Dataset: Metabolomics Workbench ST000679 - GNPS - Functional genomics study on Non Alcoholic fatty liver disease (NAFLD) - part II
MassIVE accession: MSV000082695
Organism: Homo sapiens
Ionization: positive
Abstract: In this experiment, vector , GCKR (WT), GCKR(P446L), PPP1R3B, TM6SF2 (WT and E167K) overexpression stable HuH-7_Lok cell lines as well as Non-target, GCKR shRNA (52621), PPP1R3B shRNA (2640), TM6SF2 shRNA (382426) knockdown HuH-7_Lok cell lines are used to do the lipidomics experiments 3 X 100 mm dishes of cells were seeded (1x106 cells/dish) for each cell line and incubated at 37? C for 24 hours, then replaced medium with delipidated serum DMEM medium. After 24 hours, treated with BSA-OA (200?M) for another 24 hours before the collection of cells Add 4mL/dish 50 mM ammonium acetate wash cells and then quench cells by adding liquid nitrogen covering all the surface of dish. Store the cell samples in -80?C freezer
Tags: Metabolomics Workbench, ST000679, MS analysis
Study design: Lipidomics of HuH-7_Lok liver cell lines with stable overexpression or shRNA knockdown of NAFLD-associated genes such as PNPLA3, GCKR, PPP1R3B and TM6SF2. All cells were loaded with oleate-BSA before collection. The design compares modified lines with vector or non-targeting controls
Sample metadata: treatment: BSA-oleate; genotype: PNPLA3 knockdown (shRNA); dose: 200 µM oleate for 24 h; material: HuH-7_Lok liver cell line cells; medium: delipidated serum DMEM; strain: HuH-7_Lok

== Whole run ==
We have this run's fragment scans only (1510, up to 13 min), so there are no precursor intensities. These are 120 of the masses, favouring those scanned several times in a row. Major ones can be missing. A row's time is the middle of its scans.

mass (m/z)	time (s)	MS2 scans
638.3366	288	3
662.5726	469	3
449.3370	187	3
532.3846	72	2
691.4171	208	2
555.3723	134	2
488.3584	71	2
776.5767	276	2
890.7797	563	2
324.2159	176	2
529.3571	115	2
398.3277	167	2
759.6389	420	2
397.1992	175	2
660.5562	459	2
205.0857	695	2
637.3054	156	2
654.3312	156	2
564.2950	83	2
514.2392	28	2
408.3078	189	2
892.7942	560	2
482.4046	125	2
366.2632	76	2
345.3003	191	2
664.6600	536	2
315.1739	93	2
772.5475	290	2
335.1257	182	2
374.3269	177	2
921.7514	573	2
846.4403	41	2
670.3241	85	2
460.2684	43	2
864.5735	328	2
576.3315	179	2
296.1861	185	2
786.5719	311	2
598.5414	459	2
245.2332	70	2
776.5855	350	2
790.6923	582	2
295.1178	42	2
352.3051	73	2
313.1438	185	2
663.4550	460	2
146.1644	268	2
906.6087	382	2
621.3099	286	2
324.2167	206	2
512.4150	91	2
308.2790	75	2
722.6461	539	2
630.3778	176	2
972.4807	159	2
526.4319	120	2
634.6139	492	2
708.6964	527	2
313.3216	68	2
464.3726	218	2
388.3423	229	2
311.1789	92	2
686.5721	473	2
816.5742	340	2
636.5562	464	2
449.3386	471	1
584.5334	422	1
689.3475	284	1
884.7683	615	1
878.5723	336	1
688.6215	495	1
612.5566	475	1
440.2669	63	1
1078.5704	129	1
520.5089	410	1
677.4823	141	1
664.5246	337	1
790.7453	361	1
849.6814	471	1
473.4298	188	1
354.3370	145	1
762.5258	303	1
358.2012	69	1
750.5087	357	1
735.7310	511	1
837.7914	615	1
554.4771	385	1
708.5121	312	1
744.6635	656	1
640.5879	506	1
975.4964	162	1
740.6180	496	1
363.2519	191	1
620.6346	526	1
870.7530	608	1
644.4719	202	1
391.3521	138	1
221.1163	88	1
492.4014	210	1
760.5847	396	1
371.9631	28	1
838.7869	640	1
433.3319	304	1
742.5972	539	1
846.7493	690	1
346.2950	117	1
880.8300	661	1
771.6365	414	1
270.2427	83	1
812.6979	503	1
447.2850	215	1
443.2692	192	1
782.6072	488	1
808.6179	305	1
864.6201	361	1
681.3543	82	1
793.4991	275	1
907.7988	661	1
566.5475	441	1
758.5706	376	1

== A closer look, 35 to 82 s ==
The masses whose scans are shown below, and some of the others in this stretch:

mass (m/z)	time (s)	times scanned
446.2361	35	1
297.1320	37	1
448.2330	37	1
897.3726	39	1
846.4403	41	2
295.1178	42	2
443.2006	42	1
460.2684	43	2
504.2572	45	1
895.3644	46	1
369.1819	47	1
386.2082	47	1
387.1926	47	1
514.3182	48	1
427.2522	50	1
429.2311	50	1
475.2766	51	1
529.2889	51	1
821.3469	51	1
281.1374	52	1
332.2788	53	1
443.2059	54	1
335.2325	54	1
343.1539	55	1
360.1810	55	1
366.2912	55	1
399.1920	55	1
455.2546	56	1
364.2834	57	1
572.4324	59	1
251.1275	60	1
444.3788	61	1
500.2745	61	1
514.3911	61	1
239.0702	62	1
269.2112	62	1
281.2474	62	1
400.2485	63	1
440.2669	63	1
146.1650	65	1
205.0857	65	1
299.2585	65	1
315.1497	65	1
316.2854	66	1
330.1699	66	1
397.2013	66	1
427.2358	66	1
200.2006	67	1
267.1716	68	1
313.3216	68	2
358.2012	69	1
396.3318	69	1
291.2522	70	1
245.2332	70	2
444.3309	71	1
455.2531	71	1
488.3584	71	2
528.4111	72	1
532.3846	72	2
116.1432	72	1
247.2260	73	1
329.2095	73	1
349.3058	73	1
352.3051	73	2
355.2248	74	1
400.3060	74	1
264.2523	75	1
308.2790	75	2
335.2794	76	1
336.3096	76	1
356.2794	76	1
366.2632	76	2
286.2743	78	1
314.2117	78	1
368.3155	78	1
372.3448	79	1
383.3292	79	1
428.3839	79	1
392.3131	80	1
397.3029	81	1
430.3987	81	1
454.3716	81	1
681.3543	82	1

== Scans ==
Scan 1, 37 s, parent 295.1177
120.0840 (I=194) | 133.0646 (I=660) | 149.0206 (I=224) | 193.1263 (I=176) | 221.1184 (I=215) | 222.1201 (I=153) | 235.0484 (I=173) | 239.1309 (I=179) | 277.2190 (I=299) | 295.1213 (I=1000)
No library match. No confident formula. Losses from the precursor: C2H2O3 to 221.1184, C6H10O5 to 133.0646.

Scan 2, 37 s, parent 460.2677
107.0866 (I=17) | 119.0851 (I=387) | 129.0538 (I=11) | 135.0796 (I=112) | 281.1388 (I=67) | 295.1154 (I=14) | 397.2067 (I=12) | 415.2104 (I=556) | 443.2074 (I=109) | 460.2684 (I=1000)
Tentative composition C26H38NO6+. Estimated probability 0.59.
Assigned peaks: 460.2684: C26H38NO6+ (precursor); 415.2104: C24H31O6+ (C2H7N lost); 281.1388: C15H21O5+; 135.0796: C9H11O+; 119.0851: C9H11+

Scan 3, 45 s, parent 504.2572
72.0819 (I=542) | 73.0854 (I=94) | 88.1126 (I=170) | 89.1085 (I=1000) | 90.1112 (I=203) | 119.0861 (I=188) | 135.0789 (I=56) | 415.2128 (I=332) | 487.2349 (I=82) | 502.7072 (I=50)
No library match. No confident formula. Low-mass fragments fit 119.0861 C9H11+, 88.1126 C5H14N+.

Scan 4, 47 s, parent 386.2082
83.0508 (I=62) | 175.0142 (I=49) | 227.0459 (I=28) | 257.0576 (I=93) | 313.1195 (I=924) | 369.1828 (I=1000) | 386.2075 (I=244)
Tentative composition C19H33NO5P+. Estimated probability 0.57.
Assigned peaks: 386.2075: C19H33NO5P+ (precursor); 369.1828: C19H30O5P+ (NH3 lost); 313.1195: C15H22O5P+ (C4H11N lost); 257.0576: C11H14O5P+

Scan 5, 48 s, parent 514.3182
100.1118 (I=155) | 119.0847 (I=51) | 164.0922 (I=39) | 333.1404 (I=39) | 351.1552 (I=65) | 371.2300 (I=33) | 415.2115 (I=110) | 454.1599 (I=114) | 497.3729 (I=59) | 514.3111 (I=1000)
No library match. No confident formula. Low-mass fragments fit 119.0847 C9H11+, 100.1118 C6H14N+.

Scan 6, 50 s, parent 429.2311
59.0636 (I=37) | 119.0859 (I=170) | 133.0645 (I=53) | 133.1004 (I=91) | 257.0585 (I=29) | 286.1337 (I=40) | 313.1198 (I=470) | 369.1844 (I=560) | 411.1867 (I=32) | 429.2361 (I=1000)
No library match. No confident formula. Low-mass fragments fit 133.1004 C10H13+, 119.0859 C9H11+.

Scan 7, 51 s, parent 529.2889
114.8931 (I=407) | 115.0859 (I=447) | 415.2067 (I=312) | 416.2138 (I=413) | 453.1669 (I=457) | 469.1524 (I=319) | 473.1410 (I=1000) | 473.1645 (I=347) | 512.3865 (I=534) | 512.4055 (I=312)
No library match. No confident formula. Low-mass fragments fit 115.0859 C5H11N2O+.

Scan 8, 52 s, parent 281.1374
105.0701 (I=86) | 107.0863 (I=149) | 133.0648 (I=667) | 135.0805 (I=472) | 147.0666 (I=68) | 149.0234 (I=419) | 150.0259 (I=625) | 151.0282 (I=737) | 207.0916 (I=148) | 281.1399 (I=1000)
Ion C15H21O5+, likely [M+H]+ of C15H20O5; structure open. Estimated probability 0.73.
Assigned peaks: 281.1399: C15H21O5+ (precursor); 149.0234: C8H5O3+; 135.0805: C9H11O+; 133.0648: C9H9O+; 107.0863: C8H11+; 105.0701: C8H9+

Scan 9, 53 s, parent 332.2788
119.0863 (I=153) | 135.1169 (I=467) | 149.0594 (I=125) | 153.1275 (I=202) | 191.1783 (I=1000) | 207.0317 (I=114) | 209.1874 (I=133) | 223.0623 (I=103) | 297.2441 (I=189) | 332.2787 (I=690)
Ion C18H38NO4+, likely [M+NH4]+ of C18H34O4; structure open.

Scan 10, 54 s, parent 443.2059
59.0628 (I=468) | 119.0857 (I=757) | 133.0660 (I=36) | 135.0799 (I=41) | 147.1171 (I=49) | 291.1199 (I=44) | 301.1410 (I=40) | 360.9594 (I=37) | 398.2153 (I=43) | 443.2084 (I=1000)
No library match. No confident formula. Low-mass fragments fit 147.1171 C11H15+, 119.0857 C9H11+.

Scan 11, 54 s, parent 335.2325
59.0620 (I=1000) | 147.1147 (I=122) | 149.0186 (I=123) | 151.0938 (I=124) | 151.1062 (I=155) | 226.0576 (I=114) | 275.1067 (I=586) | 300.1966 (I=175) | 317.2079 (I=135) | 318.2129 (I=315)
Tentative composition C19H31N2O3+.

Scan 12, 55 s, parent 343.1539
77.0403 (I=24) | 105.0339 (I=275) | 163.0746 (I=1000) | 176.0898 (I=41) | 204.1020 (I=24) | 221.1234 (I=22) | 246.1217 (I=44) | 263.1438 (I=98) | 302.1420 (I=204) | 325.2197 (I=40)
Composition C20H23O5+; not identified further. This ion alone may not settle the call. Estimated probability 0.93.
Assigned peaks: 263.1438: C19H19O+ (CH4O4 lost); 163.0746: C10H11O2+; 105.0339: C7H5O+

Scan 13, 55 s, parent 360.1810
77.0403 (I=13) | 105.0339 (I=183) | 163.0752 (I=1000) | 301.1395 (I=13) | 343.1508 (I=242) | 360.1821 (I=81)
Tentatively Di(propylene glycol) dibenzoate, CC(COCC(C)OC(=O)c1ccccc1)OC(=O)c1ccccc1 or a related isomer (C20H22O5, [M+NH4]+). Estimated probability 0.58.
Assigned peaks: 360.1821: C20H26NO5+ (precursor); 163.0752: C10H11O2+; 105.0339: C7H5O+
Candidates for C20H22O5 [M+NH4]+, with the chance of each: Di(propylene glycol) dibenzoate, CC(COCC(C)OC(=O)c1ccccc1)OC(=O)c1ccccc1 0.40; 3-(3-benzoyloxypropoxy)propyl benzoate, O=C(OCCCOCCCOC(=O)c1ccccc1)c1ccccc1 0.08; 2-(2-benzoyloxypropoxy)propyl benzoate, CC(COC(=O)c1ccccc1)OCC(C)OC(=O)c1ccccc1 0.04; 2-(1-benzoyloxypropan-2-yloxy)propyl benzoate, CC(COC(=O)c1ccccc1)OC(C)COC(=O)c1ccccc1 0.03; something else 0.45

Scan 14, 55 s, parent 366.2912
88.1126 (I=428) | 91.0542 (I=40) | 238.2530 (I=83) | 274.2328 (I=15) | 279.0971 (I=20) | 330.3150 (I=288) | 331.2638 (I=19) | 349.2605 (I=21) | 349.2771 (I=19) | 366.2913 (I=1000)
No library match. Formula candidates: C23H41ClN+, score 0.11. Losses from the precursor: HCl to 330.3150. Low-mass fragments fit 91.0542 C7H7+, 88.1126 C5H14N+.

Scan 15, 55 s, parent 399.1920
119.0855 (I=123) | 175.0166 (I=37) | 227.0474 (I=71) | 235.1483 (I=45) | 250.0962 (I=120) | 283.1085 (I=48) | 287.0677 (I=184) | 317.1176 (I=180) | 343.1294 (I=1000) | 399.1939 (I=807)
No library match. No confident formula. Losses from the precursor: C4H8 to 343.1294. Low-mass fragments fit 119.0855 C9H11+.

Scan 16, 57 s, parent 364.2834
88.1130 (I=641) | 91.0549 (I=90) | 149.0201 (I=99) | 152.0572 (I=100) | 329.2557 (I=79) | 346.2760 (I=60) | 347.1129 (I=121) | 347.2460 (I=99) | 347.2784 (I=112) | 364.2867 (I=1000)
Tentative composition C22H38NO3+. Estimated probability 0.59.
Assigned peaks: 364.2867: C22H38NO3+ (precursor); 346.2760: C22H36NO2+ (H2O lost); 91.0549: C7H7+; 88.1130: C5H14N+
Candidates for C22H37NO3 [M+H]+, with the chance of each: HPA-12, CCCCCCCCCCCC(O)=NC(CO)CC(O)c1ccccc1 0.14; something else 0.86

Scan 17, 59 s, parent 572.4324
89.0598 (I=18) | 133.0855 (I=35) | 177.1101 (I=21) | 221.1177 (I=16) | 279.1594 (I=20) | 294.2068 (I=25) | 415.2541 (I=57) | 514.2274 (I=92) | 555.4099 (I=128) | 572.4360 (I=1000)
Tentative composition C28H62NO10+. The call may need more than this one scan. Estimated probability 0.52.
Assigned peaks: 572.4360: C28H62NO10+ (precursor); 555.4099: C28H59O10+ (NH3 lost); 415.2541: C18H39O10+; 294.2068: C17H28NO3+; 279.1594: C16H23O4+; 221.1177: C13H17O3+; 133.0855: C6H13O3+; 89.0598: C4H9O2+
Candidates for C28H58O10 [M+NH4]+, with the chance of each: CCCCCCCCCCOCCOCCOCCOCCOCCOCCOCCOCCOCCO 0.22; something else 0.78

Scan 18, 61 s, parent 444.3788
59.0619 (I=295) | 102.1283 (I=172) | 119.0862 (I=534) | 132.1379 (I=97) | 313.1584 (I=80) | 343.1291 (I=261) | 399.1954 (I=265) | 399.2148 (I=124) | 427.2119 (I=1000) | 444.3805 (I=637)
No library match. No confident formula. Low-mass fragments fit 132.1379 C7H18NO+, 119.0862 C9H11+, 102.1283 C6H16N+.

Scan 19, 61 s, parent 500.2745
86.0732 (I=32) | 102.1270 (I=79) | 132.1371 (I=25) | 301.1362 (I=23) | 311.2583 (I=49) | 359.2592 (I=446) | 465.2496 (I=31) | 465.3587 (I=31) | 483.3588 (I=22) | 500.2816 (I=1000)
LPE 20:5, C25H42NO7P, [M+H]+; lysophosphatidylethanolamine by its class-specific fragments.
Assigned peaks: 500.2816: C25H43NO7P+ (precursor); 359.2592: C23H35O3+; 311.2583: C19H35O3+; 102.1270: C6H16N+

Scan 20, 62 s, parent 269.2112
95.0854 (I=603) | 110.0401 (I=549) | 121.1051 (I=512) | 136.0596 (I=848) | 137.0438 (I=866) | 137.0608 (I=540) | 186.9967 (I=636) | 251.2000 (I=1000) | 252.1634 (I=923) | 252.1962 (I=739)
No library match. No confident formula. Losses from the precursor: H2O to 251.2000. Low-mass fragments fit 95.0854 C7H11+.

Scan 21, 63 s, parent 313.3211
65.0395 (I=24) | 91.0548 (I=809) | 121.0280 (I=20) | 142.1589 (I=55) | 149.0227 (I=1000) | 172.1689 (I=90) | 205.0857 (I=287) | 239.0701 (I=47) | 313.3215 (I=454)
Ion C19H41N2O+, likely [M+H]+ of C19H40N2O; structure open.

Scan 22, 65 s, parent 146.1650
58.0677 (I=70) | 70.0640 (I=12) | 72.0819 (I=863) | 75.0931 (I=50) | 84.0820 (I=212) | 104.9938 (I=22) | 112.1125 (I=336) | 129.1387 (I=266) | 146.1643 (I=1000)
Tentative composition C7H20N3+. The call may need more than this one scan.

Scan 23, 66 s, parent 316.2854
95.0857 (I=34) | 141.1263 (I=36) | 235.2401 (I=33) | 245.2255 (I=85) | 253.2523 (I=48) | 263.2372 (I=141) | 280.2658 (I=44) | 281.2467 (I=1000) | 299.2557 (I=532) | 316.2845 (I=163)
Ion C18H38NO3+, likely [M+NH4]+ of C18H34O3; structure open. Estimated probability 0.98. Class: Fatty Acyls.
Assigned peaks: 316.2845: C18H38NO3+ (precursor); 281.2467: C18H33O2+ (H2O + NH3 lost); 263.2372: C18H31O+ (2 H2O + NH3 lost); 253.2523: C17H33O+ (CH5NO2 lost); 245.2255: C18H29+
Candidates for C18H34O3 [M+NH4]+, with the chance of each: 10-Oxooctadecanoic acid, CCCCCCCCC(=O)CCCCCCCCC(=O)O 0.19; FA 18:1+1O, CCCCCCCCC1OC1CCCCCCCC(=O)O 0.13; 9-Oxooctadecanoic acid, CCCCCCCCCC(=O)CCCCCCCC(=O)O 0.10; 8-oxo-octadecanoic acid, CCCCCCCCCCC(=O)CCCCCCC(=O)O 0.03; 12-Oxooctadecanoic acid, CCCCCCC(=O)CCCCCCCCCCC(=O)O 0.03; something else 0.52

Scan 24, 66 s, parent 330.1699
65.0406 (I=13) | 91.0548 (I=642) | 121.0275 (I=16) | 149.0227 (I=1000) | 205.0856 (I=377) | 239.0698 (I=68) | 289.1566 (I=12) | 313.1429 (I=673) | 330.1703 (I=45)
Composition C19H24NO4+; not identified further. Estimated probability 1.00. Class: Benzene and substituted derivatives.
Assigned peaks: 330.1703: C19H24NO4+ (precursor); 313.1429: C19H21O4+ (NH3 lost); 205.0856: C12H13O3+; 149.0227: C8H5O3+; 91.0548: C7H7+

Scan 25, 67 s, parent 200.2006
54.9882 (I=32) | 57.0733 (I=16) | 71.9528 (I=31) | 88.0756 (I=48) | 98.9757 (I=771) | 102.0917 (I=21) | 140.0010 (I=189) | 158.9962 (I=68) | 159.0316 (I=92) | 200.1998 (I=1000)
Tentative composition C12H26NO+. The call may need more than this one scan.

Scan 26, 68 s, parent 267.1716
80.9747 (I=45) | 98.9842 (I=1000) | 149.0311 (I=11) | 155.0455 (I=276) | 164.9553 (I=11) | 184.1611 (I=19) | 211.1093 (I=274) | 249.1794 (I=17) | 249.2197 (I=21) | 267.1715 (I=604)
Tributyl phosphate, CCCCOP(=O)(OCCCC)OCCCC; C12H27O4P, [M+H]+. No standard was run. Estimated probability 0.92. Class: Organic phosphoric acids and derivatives.
Assigned peaks: 267.1715: C12H28O4P+ (precursor); 211.1093: C8H20O4P+ from *OP(=O)(OCCCC)OCCCC; 98.9842: H4O4P+
Candidates for C12H27O4P [M+H]+, with the chance of each: Tributyl phosphate, CCCCOP(=O)(OCCCC)OCCCC 0.92; something else 0.08

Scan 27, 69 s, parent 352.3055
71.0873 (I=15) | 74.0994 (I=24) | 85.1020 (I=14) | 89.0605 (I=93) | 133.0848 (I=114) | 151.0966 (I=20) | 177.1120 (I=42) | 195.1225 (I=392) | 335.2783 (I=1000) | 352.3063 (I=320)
Ion C18H42NO5+, likely [M+NH4]+ of C18H38O5; structure open. Estimated probability 0.92. Class: Organooxygen compounds.
Assigned peaks: 352.3063: C18H42NO5+ (precursor); 335.2783: C18H39O5+ (NH3 lost); 195.1225: C8H19O5+
Candidates for C18H38O5 [M+NH4]+, with the chance of each: 2-[2-[2-(2-decoxyethoxy)ethoxy]ethoxy]ethanol, CCCCCCCCCCOCCOCCOCCOCCO 0.49; 2-[2-[2-[2-(8-methylnonoxy)ethoxy]ethoxy]ethoxy]ethanol, CC(C)CCCCCCCOCCOCCOCCOCCO 0.04; something else 0.47

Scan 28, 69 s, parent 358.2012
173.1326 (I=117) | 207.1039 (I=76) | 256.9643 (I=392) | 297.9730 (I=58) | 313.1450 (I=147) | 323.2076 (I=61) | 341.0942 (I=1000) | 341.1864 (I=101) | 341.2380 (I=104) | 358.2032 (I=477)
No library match. No confident formula. Losses from the precursor: C2H7N to 313.1450. Low-mass fragments fit 173.1326 C13H17+.

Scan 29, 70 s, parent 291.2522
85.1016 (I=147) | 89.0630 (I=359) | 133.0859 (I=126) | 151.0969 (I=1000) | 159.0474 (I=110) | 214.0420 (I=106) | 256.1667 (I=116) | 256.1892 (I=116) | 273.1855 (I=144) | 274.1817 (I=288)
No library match. No confident formula. Low-mass fragments fit 85.1016 C6H13+.

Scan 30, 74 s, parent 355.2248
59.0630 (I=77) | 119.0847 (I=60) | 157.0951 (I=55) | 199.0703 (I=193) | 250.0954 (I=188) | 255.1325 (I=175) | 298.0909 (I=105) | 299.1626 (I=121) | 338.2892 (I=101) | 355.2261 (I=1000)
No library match. No confident formula. Losses from the precursor: C4H8 to 299.1626. Low-mass fragments fit 119.0847 C9H11+.

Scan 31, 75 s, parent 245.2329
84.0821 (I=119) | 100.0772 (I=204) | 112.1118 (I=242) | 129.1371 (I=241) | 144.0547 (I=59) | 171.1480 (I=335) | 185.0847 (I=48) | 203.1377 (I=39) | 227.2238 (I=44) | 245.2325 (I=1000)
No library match. No confident formula. Losses from the precursor: H2O to 227.2238. Low-mass fragments fit 112.1118 C7H14N+.

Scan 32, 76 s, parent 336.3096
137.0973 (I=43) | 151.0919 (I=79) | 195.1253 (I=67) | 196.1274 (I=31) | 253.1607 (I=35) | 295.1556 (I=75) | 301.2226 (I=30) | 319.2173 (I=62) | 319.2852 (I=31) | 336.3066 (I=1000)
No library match. No confident formula.

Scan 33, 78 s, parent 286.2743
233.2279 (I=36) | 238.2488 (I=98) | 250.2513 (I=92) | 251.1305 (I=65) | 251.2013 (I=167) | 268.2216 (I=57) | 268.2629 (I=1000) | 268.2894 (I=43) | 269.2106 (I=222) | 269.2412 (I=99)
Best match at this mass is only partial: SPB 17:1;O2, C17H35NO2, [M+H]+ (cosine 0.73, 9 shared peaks). Formula candidates: C17H36NO2+, score 0.62. Top candidate: [M+H]+ of C17H35NO2. Losses from the precursor: H2O to 268.2629.

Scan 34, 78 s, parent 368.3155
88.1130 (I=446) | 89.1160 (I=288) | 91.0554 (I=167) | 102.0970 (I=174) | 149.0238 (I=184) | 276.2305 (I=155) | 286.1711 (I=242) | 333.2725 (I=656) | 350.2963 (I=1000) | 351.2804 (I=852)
Tentative composition C22H42NO3+.

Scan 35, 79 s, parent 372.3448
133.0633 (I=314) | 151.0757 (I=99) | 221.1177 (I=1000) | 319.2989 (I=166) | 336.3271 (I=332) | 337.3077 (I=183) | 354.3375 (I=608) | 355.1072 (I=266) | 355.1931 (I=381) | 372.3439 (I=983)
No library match. No confident formula. Losses from the precursor: H2O + NH3 to 337.3077.

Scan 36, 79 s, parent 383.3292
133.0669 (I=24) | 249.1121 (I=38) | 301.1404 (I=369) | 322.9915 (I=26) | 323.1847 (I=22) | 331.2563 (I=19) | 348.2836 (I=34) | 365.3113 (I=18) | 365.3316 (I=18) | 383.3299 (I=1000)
Tentative composition C27H43O+. The call may need more than this one scan.

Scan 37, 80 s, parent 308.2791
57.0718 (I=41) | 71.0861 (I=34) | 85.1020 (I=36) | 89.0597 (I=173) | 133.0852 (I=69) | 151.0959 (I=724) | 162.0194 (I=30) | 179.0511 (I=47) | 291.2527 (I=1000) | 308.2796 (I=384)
Tentative composition C16H38NO4+. Estimated probability 0.69.
Assigned peaks: 308.2796: C16H38NO4+ (precursor); 291.2527: C16H35O4+ (NH3 lost); 151.0959: C6H15O4+
Candidates for C16H34O4 [M+NH4]+, with the chance of each: 2-[2-(2-decoxyethoxy)ethoxy]ethanol, CCCCCCCCCCOCCOCCOCCO 0.20; 2-[2-[2-(3-methylnonoxy)ethoxy]ethoxy]ethanol, CCCCCCC(C)CCOCCOCCOCCO 0.04; 2-[2-[2-(8-methylnonoxy)ethoxy]ethoxy]ethanol, CC(C)CCCCCCCOCCOCCOCCO 0.04; 2-[2-[2-(2-methylnonoxy)ethoxy]ethoxy]ethanol, CCCCCCCC(C)COCCOCCOCCO 0.03; something else 0.69

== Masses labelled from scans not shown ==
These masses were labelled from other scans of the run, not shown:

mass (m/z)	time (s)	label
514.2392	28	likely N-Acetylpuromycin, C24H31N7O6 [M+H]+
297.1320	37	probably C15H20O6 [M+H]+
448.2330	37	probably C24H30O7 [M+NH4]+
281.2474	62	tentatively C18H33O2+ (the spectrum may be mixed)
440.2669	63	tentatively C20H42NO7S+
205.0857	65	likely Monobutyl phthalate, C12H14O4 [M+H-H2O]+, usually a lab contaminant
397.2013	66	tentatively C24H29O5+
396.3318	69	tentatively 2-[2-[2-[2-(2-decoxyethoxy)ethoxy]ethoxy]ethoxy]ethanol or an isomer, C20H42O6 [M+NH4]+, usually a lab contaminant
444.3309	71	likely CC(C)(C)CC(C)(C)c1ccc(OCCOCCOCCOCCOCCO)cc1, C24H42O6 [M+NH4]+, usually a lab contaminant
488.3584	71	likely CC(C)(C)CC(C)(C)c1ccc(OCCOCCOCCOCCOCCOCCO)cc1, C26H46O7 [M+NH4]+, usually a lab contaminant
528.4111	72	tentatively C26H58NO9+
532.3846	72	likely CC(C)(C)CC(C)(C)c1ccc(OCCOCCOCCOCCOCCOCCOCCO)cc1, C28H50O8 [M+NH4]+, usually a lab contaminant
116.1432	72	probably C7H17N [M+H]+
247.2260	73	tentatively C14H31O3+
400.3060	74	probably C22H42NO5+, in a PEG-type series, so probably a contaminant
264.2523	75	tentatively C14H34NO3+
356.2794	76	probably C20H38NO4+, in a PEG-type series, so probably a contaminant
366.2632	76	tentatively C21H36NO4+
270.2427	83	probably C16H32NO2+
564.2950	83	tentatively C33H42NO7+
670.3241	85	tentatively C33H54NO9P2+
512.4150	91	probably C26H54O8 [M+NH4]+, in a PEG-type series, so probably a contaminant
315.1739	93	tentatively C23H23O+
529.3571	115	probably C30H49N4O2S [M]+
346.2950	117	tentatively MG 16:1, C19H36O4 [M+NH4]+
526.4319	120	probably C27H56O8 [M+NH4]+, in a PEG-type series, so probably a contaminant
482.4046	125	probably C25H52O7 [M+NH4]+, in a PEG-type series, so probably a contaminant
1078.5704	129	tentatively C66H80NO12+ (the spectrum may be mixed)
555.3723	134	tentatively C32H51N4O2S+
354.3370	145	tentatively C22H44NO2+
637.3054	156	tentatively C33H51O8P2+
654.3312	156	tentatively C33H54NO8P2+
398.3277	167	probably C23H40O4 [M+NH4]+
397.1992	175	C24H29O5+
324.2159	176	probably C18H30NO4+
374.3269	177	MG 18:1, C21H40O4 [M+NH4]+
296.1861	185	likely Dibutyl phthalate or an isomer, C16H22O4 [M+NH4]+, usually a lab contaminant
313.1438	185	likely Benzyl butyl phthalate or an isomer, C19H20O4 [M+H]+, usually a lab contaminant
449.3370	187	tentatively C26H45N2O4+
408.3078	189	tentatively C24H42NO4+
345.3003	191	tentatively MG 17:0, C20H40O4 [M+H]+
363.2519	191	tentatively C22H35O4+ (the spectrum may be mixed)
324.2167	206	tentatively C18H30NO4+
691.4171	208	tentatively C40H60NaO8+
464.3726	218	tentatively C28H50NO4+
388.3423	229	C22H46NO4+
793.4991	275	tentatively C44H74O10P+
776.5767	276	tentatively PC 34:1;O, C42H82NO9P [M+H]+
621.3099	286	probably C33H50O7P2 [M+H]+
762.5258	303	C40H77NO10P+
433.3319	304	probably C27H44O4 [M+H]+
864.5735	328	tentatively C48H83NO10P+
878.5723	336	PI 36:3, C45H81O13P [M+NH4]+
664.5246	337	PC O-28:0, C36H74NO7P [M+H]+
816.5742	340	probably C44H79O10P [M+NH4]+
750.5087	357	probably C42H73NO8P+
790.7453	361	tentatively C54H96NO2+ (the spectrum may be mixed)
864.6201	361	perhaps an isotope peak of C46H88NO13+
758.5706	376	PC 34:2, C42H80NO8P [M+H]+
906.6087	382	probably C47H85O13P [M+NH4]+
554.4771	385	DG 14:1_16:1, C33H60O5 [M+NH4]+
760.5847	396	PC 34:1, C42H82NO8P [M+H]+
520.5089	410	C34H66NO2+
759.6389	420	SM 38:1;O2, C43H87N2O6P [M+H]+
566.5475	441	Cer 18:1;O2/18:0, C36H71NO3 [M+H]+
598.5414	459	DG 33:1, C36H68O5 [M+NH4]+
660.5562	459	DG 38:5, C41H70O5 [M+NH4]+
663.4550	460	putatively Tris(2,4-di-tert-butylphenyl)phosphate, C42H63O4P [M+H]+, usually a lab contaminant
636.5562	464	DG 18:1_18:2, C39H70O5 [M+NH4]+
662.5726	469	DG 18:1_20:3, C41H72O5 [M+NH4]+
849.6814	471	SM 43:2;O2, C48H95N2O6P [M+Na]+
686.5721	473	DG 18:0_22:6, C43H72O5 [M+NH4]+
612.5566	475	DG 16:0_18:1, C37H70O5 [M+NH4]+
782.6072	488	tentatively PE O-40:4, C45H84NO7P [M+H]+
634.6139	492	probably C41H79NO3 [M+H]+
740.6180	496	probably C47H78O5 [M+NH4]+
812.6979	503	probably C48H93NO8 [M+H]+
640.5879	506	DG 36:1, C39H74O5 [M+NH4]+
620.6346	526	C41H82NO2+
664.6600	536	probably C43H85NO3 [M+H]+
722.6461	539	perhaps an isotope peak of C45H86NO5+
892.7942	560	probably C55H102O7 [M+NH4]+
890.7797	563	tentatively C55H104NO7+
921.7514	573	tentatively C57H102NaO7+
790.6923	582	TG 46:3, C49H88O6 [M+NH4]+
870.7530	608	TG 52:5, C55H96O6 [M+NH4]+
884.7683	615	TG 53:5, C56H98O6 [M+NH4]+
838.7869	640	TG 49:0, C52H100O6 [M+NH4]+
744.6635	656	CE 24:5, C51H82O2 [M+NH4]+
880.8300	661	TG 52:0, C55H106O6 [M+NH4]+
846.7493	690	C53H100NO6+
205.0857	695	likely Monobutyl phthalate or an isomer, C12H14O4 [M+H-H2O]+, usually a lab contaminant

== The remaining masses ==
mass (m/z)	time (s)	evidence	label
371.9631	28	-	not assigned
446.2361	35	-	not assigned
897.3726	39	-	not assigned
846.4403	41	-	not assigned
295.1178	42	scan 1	not assigned
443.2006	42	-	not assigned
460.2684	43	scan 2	tentatively C26H38NO6+
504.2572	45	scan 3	not assigned
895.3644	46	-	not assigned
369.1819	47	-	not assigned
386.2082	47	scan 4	tentatively C19H33NO5P+
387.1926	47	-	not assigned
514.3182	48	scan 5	not assigned
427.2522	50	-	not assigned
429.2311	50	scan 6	not assigned
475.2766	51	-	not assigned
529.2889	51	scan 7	not assigned
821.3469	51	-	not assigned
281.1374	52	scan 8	probably C15H20O5 [M+H]+
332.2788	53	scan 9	probably C18H34O4 [M+NH4]+
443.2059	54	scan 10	not assigned
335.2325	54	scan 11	tentatively C19H31N2O3+
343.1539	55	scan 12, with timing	probably [M+H]+ of the molecule that gives 360.1810 (tentatively Di(propylene glycol) dibenzoate or an isomer), usually a lab contaminant
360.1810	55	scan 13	tentatively Di(propylene glycol) dibenzoate or an isomer, C20H22O5 [M+NH4]+, usually a lab contaminant
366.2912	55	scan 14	not assigned
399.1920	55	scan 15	not assigned
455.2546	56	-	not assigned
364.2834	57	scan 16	tentatively C22H38NO3+
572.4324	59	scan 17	tentatively C28H62NO10+
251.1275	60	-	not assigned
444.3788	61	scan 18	not assigned
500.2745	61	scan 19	LPE 20:5, C25H42NO7P [M+H]+
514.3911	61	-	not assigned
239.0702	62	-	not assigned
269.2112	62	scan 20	not assigned
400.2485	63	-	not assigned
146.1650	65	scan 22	tentatively C7H20N3+
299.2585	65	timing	probably [M+H]+ of the molecule that gives 316.2854 (C18H34O3)
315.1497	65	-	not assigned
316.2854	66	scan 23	probably C18H34O3 [M+NH4]+
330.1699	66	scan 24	C19H24NO4+
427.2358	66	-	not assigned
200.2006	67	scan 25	tentatively C12H26NO+
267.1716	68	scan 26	Tributyl phosphate, C12H27O4P [M+H]+, usually a lab contaminant
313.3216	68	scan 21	probably C19H40N2O [M+H]+
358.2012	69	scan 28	not assigned
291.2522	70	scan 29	not assigned
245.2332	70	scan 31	not assigned
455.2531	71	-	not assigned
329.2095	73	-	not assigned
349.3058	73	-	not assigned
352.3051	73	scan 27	probably C18H38O5 [M+NH4]+
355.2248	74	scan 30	not assigned
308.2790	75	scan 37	tentatively C16H38NO4+
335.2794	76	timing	probably [M+H]+ of the molecule that gives 352.3051 (C18H38O5)
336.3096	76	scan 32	not assigned
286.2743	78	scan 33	not assigned
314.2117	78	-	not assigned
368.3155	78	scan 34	tentatively C22H42NO3+
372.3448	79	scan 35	not assigned
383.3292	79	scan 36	tentatively C27H43O+
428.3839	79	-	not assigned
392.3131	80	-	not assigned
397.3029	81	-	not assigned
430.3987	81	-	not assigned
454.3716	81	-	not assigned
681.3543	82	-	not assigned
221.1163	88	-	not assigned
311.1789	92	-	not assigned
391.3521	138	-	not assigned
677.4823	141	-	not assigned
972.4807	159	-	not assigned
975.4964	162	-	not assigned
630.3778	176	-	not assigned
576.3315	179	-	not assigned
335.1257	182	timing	probably [M+Na]+ of the molecule that gives 313.1438 (likely Benzyl butyl phthalate or an isomer), usually a lab contaminant
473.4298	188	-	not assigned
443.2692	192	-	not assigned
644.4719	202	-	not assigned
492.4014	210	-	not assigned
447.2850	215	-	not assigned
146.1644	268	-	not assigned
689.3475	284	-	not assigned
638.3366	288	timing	probably [M+NH4]+ of the molecule that gives 621.3099 (C33H50O7P2)
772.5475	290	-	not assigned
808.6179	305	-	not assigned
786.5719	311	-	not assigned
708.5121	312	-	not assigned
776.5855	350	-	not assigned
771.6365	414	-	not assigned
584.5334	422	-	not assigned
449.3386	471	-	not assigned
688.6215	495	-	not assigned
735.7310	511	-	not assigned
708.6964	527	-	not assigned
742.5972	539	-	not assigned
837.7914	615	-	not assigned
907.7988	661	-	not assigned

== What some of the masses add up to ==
- At 55 s, 2 masses probably come from one molecule, tentatively Di(propylene glycol) dibenzoate or an isomer (C20H22O5), usually a lab contaminant: 360.1810 [M+NH4]+ and 343.1539 [M+H]+.
- At 66 s, 2 masses probably come from one molecule, C18H34O3: 316.2854 [M+NH4]+ and 299.2585 [M+H]+.
- At 73 s, 2 masses probably come from one molecule, C18H38O5: 352.3051 [M+NH4]+ and 335.2794 [M+H]+.
- At 185 s, 2 masses probably come from one molecule, likely Benzyl butyl phthalate or an isomer (C19H20O4), usually a lab contaminant: 313.1438 [M+H]+ and 335.1257 [M+Na]+.
- At 286 s, 2 masses probably come from one molecule, C33H50O7P2: 621.3099 [M+H]+ and 638.3366 [M+NH4]+.